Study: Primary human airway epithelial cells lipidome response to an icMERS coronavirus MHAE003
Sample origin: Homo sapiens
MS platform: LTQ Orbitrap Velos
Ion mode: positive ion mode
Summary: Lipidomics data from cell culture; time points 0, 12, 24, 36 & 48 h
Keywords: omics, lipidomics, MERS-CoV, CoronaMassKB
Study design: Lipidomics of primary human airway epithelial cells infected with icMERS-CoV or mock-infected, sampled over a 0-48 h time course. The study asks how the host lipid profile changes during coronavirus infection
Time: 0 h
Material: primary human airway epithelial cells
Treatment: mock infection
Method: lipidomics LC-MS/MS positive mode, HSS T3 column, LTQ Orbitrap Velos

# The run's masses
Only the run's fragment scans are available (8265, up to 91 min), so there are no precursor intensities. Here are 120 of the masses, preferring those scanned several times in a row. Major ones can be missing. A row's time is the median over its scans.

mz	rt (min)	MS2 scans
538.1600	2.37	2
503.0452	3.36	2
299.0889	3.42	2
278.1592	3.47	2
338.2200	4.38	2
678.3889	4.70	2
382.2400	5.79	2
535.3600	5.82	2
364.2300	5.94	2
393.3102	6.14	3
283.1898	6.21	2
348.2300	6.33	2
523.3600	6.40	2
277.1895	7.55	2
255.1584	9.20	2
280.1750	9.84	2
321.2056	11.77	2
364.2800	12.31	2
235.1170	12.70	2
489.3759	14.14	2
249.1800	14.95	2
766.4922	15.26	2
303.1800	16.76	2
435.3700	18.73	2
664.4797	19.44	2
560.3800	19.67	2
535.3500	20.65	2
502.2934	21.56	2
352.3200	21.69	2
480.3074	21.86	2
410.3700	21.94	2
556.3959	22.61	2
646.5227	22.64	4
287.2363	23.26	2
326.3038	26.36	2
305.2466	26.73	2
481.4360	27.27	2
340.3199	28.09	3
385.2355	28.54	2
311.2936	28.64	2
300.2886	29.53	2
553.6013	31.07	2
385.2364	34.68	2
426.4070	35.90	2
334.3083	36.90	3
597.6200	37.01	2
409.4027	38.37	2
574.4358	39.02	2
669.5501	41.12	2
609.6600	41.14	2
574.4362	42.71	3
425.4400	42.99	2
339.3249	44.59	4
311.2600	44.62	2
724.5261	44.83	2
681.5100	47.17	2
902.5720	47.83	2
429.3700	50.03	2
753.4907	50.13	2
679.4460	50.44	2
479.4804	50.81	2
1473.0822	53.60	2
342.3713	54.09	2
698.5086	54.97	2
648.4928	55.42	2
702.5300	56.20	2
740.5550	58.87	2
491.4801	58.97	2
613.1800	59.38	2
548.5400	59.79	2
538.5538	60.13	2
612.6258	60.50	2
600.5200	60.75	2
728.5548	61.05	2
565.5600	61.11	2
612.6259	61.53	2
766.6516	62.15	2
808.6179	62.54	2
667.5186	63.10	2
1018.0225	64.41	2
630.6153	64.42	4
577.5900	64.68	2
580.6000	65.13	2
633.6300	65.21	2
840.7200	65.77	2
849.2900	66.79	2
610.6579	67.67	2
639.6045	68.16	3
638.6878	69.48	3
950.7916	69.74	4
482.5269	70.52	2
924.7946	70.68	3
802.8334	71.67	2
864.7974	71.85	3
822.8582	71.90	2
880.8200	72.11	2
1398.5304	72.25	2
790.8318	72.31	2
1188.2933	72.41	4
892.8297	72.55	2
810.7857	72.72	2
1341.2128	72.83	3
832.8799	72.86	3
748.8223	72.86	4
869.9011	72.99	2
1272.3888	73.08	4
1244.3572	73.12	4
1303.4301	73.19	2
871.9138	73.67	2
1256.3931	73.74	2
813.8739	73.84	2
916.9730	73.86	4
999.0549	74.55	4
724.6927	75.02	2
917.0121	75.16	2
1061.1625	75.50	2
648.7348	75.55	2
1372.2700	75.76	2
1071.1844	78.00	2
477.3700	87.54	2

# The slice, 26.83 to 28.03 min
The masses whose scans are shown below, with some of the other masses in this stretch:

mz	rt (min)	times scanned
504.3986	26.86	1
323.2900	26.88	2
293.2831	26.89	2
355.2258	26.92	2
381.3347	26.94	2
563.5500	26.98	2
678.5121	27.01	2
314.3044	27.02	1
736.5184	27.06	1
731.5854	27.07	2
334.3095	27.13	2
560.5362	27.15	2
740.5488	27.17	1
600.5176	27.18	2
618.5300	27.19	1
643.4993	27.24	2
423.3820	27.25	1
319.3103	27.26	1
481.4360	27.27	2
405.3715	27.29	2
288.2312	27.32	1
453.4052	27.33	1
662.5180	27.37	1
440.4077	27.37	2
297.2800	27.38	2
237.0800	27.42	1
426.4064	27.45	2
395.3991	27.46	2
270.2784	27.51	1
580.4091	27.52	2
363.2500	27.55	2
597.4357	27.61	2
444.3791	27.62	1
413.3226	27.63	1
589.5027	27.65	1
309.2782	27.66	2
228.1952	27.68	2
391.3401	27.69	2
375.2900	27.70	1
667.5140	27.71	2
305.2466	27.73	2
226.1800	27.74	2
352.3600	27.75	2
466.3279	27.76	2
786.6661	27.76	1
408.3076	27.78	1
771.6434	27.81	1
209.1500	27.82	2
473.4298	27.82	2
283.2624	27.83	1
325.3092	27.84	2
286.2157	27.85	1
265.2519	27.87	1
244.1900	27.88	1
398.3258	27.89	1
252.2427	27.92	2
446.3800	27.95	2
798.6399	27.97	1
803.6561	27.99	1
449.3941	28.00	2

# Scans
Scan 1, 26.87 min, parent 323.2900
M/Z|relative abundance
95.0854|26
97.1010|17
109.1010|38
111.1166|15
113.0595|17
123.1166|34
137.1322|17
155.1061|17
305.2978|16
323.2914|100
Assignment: Small ions: 123.1166 C9H15+, 111.1166 C8H15+, 109.1010 C8H13+, 97.1010 C7H13+, 95.0854 C7H11+.

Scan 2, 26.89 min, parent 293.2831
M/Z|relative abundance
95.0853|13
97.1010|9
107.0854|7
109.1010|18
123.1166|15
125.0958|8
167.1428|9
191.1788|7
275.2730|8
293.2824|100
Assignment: The ion is C20H37O+.
Annotated peaks:
293.2824 precursor
275.2730 C20H35+ (H2O lost)
191.1788 C14H23+
167.1428 C11H19O+
125.0958 C8H13O+
123.1166 C9H15+
109.1010 C8H13+
107.0854 C8H11+
97.1010 C7H13+
95.0853 C7H11+

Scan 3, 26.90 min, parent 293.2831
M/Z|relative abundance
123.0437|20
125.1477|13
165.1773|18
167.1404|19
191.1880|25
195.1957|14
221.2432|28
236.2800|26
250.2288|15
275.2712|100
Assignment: Best ion formula, uncertain: C20H37O+. Some main peaks are unassigned, so the spectrum may be mixed.

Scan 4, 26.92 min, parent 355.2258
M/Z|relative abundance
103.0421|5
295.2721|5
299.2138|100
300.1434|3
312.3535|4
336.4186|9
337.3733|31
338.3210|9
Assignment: Best ion formula, uncertain: C23H31O3+. This scan alone may not settle the call. Some main peaks are unassigned, so the spectrum may be mixed.

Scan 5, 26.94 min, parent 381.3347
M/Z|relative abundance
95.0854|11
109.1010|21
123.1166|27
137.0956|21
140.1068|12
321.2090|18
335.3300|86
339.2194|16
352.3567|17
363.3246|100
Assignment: The ion is C24H45O3+.
Annotated peaks:
363.3246 C24H43O2+ (H2O lost)
335.3300 C23H43O+ (CH2O2 lost)
137.0956 C9H13O+
123.1166 C9H15+
109.1010 C8H13+
95.0854 C7H11+

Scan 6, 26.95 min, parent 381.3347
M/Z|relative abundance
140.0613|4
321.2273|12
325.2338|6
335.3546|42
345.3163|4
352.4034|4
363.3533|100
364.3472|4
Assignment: The ion is C24H45O3+. This scan alone may not settle the call. Some main peaks are unassigned, so the spectrum may be mixed.

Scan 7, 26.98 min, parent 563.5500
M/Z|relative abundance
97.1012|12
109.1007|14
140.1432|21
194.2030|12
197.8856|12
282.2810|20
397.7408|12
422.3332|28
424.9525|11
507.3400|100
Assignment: Small ions: 140.1432 C9H18N+, 109.1007 C8H13+, 97.1012 C7H13+.

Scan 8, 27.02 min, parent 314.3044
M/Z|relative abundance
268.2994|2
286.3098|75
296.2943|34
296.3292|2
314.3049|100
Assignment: C19H40NO2+; most likely C19H39NO2 as [M+H]+. No structure assigned.
Annotated peaks:
314.3049 precursor
296.2943 C19H38NO+ (H2O lost)
286.3098 C18H40NO+ (CO lost)

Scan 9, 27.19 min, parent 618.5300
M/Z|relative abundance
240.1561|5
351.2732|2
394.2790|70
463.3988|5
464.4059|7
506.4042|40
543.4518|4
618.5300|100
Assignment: Reads as inorganic or metal-containing ion. This scan alone may not settle the call.

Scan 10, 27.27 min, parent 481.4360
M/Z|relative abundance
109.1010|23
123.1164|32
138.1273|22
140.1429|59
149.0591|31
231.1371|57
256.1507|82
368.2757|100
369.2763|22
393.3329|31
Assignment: Small ions: 140.1429 C9H18N+, 138.1273 C9H16N+, 123.1164 C9H15+, 109.1010 C8H13+.

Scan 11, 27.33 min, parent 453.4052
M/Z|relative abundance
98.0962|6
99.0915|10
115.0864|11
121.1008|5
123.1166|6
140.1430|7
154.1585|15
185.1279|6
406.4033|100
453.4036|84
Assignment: Small ions: 154.1585 C10H20N+, 140.1430 C9H18N+, 123.1166 C9H15+, 121.1008 C9H13+, 115.0864 C5H11N2O+, 99.0915 C5H11N2+, 98.0962 C6H12N+. Ranked ion formulas (unconfirmed): C27H53N2O3+, score 0.23.

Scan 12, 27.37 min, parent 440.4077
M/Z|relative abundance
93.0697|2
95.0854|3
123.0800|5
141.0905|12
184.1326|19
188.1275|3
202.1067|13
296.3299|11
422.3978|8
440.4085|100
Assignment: C27H54NO3+; most likely C27H53NO3 as [M+H]+. No structure assigned.
Annotated peaks:
440.4085 precursor
422.3978 C27H52NO2+ (H2O lost)
296.3299 C20H42N+
188.1275 C9H18NO3+
184.1326 C10H18NO2+
141.0905 C8H13O2+
123.0800 C8H11O+
95.0854 C7H11+
93.0697 C7H9+

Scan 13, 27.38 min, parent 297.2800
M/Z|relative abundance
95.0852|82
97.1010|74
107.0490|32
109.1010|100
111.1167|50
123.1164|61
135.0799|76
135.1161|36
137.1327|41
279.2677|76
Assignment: C19H37O2+; most likely C19H36O2 as [M+H]+. No structure assigned.
Annotated peaks:
279.2677 C19H35O+ (H2O lost)
137.1327 C10H17+
135.1161 C10H15+
123.1164 C9H15+
111.1167 C8H15+
109.1010 C8H13+
97.1010 C7H13+
95.0852 C7H11+

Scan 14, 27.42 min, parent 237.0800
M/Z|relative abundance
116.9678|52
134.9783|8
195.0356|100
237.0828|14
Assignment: Reads as inorganic or metal-containing ion.

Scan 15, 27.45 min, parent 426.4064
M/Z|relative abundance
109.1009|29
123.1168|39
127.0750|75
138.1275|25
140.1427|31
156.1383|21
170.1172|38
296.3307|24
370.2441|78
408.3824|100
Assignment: Small ions: 156.1383 C9H18NO+, 140.1427 C9H18N+, 138.1275 C9H16N+, 123.1168 C9H15+, 109.1009 C8H13+.

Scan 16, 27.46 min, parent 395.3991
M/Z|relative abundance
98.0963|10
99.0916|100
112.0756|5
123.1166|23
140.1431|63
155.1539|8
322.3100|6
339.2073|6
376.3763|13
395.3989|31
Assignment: Best ion formula, uncertain: C25H51N2O+.
Annotated peaks:
395.3989 precursor
322.3100 C21H40NO+ (C4H11N lost)
155.1539 C9H19N2+
140.1431 C9H18N+
123.1166 C9H15+
112.0756 C6H10NO+
99.0916 C5H11N2+
98.0963 C6H12N+

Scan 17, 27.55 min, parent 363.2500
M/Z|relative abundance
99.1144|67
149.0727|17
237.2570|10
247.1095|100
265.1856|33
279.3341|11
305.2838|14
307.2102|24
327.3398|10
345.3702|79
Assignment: Best ion formula, uncertain: C22H35O4+. This scan alone may not settle the call. Some main peaks are unassigned, so the spectrum may be mixed.

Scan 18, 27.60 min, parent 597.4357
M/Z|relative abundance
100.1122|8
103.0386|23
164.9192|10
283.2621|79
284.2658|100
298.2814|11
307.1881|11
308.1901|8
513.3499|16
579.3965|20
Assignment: Small ions: 103.0386 C4H7O3+, 100.1122 C6H14N+.

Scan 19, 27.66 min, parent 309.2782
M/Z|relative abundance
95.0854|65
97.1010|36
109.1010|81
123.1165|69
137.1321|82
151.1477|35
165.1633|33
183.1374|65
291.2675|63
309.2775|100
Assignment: The ion is C20H37O2+.
Annotated peaks:
309.2775 precursor
291.2675 C20H35O+ (H2O lost)
183.1374 C11H19O2+
165.1633 C12H21+
151.1477 C11H19+
137.1321 C10H17+
123.1165 C9H15+
109.1010 C8H13+
97.1010 C7H13+
95.0854 C7H11+

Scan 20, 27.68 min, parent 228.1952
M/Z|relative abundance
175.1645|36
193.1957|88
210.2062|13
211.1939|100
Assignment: Best ion formula, uncertain: C13H26NO2+. This scan alone may not settle the call. Some main peaks are unassigned, so the spectrum may be mixed.

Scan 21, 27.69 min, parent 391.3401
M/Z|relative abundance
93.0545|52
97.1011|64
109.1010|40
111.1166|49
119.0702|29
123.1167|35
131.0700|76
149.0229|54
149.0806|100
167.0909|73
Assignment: C22H47O5+; most likely C22H46O5 as [M+H]+. No structure assigned.
Structure candidates for C22H46O5 [M+H]+, most likely first:
CC(C)CCCC(C)CCCC(C)CCCOCC(O)COCC(O)CO: 0.26
3-(3-hexadecoxy-2-hydroxypropoxy)propane-1,2-diol, CCCCCCCCCCCCCCCCOCC(O)COCC(O)CO: 0.14
something else: 0.60
Annotated peaks:
167.0909 C6H15O5+
149.0806 C6H13O4+
131.0700 C6H11O3+
123.1167 C9H15+
119.0702 C5H11O3+
111.1166 C8H15+
109.1010 C8H13+
97.1011 C7H13+
93.0545 C3H9O3+

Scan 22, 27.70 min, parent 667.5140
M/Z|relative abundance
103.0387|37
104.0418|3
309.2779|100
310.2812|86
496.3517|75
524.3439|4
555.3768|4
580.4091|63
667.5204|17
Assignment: Reads as inorganic or metal-containing ion. This scan alone may not settle the call.

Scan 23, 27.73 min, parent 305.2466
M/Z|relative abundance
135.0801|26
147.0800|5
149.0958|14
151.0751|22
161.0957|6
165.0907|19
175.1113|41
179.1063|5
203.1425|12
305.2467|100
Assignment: The ion is C20H33O2+.
Annotated peaks:
305.2467 precursor
203.1425 C14H19O+
179.1063 C11H15O2+
175.1113 C12H15O+
165.0907 C10H13O2+
161.0957 C11H13O+
151.0751 C9H11O2+
149.0958 C10H13O+
147.0800 C10H11O+
135.0801 C9H11O+

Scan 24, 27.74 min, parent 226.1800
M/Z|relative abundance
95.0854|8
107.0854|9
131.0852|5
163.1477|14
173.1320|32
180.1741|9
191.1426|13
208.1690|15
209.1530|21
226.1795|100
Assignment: The ion is C13H24NO2+.
Annotated peaks:
226.1795 precursor
209.1530 C13H21O2+ (NH3 lost)
208.1690 C13H22NO+ (H2O lost)
191.1426 C13H19O+ (H2O + NH3 lost)
180.1741 C12H22N+ (CH2O2 lost)
173.1320 C13H17+ (2 H2O + NH3 lost)
163.1477 C12H19+ (CH5NO2 lost)
131.0852 C10H11+
107.0854 C8H11+
95.0854 C7H11+

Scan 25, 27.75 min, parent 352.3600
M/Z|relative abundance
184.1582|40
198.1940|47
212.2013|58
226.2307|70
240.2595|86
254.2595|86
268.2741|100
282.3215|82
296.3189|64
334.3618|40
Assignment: No annotation.

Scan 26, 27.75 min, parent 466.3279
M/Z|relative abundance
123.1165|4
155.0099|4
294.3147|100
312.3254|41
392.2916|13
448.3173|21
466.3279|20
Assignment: C23H49NO6P+; most likely C23H48NO6P as [M+H]+. No structure assigned. Class: Glycerophospholipids.
Annotated peaks:
466.3279 precursor
448.3173 C23H47NO5P+ (H2O lost)
392.2916 C20H43NO4P+ (C3H6O2 lost)
312.3254 C20H42NO+
294.3147 C20H40N+
155.0099 C3H8O5P+

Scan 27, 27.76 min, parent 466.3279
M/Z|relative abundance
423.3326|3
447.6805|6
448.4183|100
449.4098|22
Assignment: The ion is C23H49NO6P+. This scan alone may not settle the call. Some main peaks are unassigned, so the spectrum may be mixed.

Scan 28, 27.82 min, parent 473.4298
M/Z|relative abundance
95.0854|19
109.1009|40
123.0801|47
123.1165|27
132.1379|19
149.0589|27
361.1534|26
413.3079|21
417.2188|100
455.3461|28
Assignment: Small ions: 132.1379 C7H18NO+, 123.1165 C9H15+, 109.1009 C8H13+, 95.0854 C7H11+.

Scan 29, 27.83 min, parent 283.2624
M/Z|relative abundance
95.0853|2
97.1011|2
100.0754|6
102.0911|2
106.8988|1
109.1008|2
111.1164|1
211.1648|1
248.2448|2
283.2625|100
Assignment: Best ion formula, uncertain: C18H35O2+.

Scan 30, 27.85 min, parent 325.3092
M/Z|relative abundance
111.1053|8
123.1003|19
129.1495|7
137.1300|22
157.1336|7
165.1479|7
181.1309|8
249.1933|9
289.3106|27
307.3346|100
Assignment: The ion is C21H41O2+. This scan alone may not settle the call. Some main peaks are unassigned, so the spectrum may be mixed.

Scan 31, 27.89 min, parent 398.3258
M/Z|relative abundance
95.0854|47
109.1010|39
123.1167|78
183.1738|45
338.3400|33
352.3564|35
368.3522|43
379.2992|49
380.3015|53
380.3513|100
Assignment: Small ions: 123.1167 C9H15+, 109.1010 C8H13+, 95.0854 C7H11+.

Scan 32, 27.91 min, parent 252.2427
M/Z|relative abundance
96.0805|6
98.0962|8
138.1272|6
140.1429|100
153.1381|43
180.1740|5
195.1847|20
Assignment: C15H30N3+; most likely C15H29N3 as [M+H]+. No structure assigned.
Annotated peaks:
195.1847 C12H23N2+ (C3H7N lost)
180.1740 C12H22N+ (C3H8N2 lost)
153.1381 C9H17N2+ (C6H13N lost)
140.1429 C9H18N+
138.1272 C9H16N+
98.0962 C6H12N+
96.0805 C6H10N+

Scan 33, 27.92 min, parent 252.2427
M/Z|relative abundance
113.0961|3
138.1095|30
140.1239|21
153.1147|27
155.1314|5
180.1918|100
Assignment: The ion is C15H30N3+. This scan alone may not settle the call. Some main peaks are unassigned, so the spectrum may be mixed.

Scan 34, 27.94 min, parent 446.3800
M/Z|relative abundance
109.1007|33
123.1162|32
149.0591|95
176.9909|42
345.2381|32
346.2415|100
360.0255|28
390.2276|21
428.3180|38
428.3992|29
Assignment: Small ions: 123.1162 C9H15+, 109.1007 C8H13+.

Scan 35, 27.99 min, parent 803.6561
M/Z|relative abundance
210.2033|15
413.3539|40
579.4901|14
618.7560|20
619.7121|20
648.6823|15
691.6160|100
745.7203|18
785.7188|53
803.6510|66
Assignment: Best ion formula, uncertain: C44H92NaO10+. This ion alone may not settle the call.

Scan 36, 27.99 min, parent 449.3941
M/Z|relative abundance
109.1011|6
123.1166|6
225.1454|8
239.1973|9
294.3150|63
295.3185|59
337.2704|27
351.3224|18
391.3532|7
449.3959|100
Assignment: Small ions: 123.1166 C9H15+, 109.1011 C8H13+.

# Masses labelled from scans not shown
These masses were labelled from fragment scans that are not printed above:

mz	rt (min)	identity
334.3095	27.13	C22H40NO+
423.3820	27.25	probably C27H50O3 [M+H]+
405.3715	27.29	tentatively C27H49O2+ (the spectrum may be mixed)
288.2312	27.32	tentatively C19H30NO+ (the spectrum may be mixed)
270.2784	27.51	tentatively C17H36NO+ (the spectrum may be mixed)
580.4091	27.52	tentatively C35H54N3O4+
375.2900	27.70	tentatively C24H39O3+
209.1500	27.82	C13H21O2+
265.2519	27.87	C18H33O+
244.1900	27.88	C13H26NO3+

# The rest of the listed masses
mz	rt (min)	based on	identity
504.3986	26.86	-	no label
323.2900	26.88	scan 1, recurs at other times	no label (perhaps background, or a peak's tail)
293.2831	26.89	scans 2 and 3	C20H37O+
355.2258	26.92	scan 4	tentatively C23H31O3+ (the spectrum may be mixed)
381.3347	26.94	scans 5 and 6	C24H45O3+
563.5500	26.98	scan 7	no label
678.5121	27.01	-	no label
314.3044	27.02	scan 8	probably C19H39NO2 [M+H]+
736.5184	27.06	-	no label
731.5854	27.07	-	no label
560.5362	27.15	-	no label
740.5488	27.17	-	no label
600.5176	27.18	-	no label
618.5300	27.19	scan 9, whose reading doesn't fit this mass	no label
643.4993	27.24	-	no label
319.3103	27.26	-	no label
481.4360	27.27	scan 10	no label
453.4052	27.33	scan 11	no label
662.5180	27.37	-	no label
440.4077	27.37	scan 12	probably C27H53NO3 [M+H]+
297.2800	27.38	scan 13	probably C19H36O2 [M+H]+
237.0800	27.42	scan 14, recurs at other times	probably an inorganic or metal-containing ion (perhaps background, or a peak's tail)
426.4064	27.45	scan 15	no label
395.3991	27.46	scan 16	tentatively C25H51N2O+
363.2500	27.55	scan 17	tentatively C22H35O4+ (the spectrum may be mixed)
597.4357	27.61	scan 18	no label
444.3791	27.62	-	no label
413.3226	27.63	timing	probably [M+Na]+ of the molecule that gives 391.3401 (C22H46O5)
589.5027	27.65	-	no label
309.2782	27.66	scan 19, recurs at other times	C20H37O2+ (perhaps background, or a peak's tail)
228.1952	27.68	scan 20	tentatively C13H26NO2+ (the spectrum may be mixed)
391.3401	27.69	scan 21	probably C22H46O5 [M+H]+
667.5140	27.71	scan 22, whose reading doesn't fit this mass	no label
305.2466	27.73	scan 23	C20H33O2+
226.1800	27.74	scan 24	C13H24NO2+
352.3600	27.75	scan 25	no label
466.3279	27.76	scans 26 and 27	probably C23H48NO6P [M+H]+
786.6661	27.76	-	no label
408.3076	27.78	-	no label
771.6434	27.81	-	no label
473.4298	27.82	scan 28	no label
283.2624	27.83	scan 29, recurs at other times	tentatively C18H35O2+ (perhaps background, or a peak's tail)
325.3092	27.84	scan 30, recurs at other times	probably C21H41O2+ (the spectrum may be mixed) (perhaps background, or a peak's tail)
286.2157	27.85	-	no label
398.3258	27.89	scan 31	no label
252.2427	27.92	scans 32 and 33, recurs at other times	probably C15H29N3 [M+H]+ (perhaps background, or a peak's tail)
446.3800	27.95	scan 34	no label
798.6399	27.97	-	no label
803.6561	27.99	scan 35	tentatively C44H92NaO10+
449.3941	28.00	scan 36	no label

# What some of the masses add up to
- At 27.69 min, 2 masses probably come from one molecule, C22H46O5: 391.3401 [M+H]+ and 413.3226 [M+Na]+.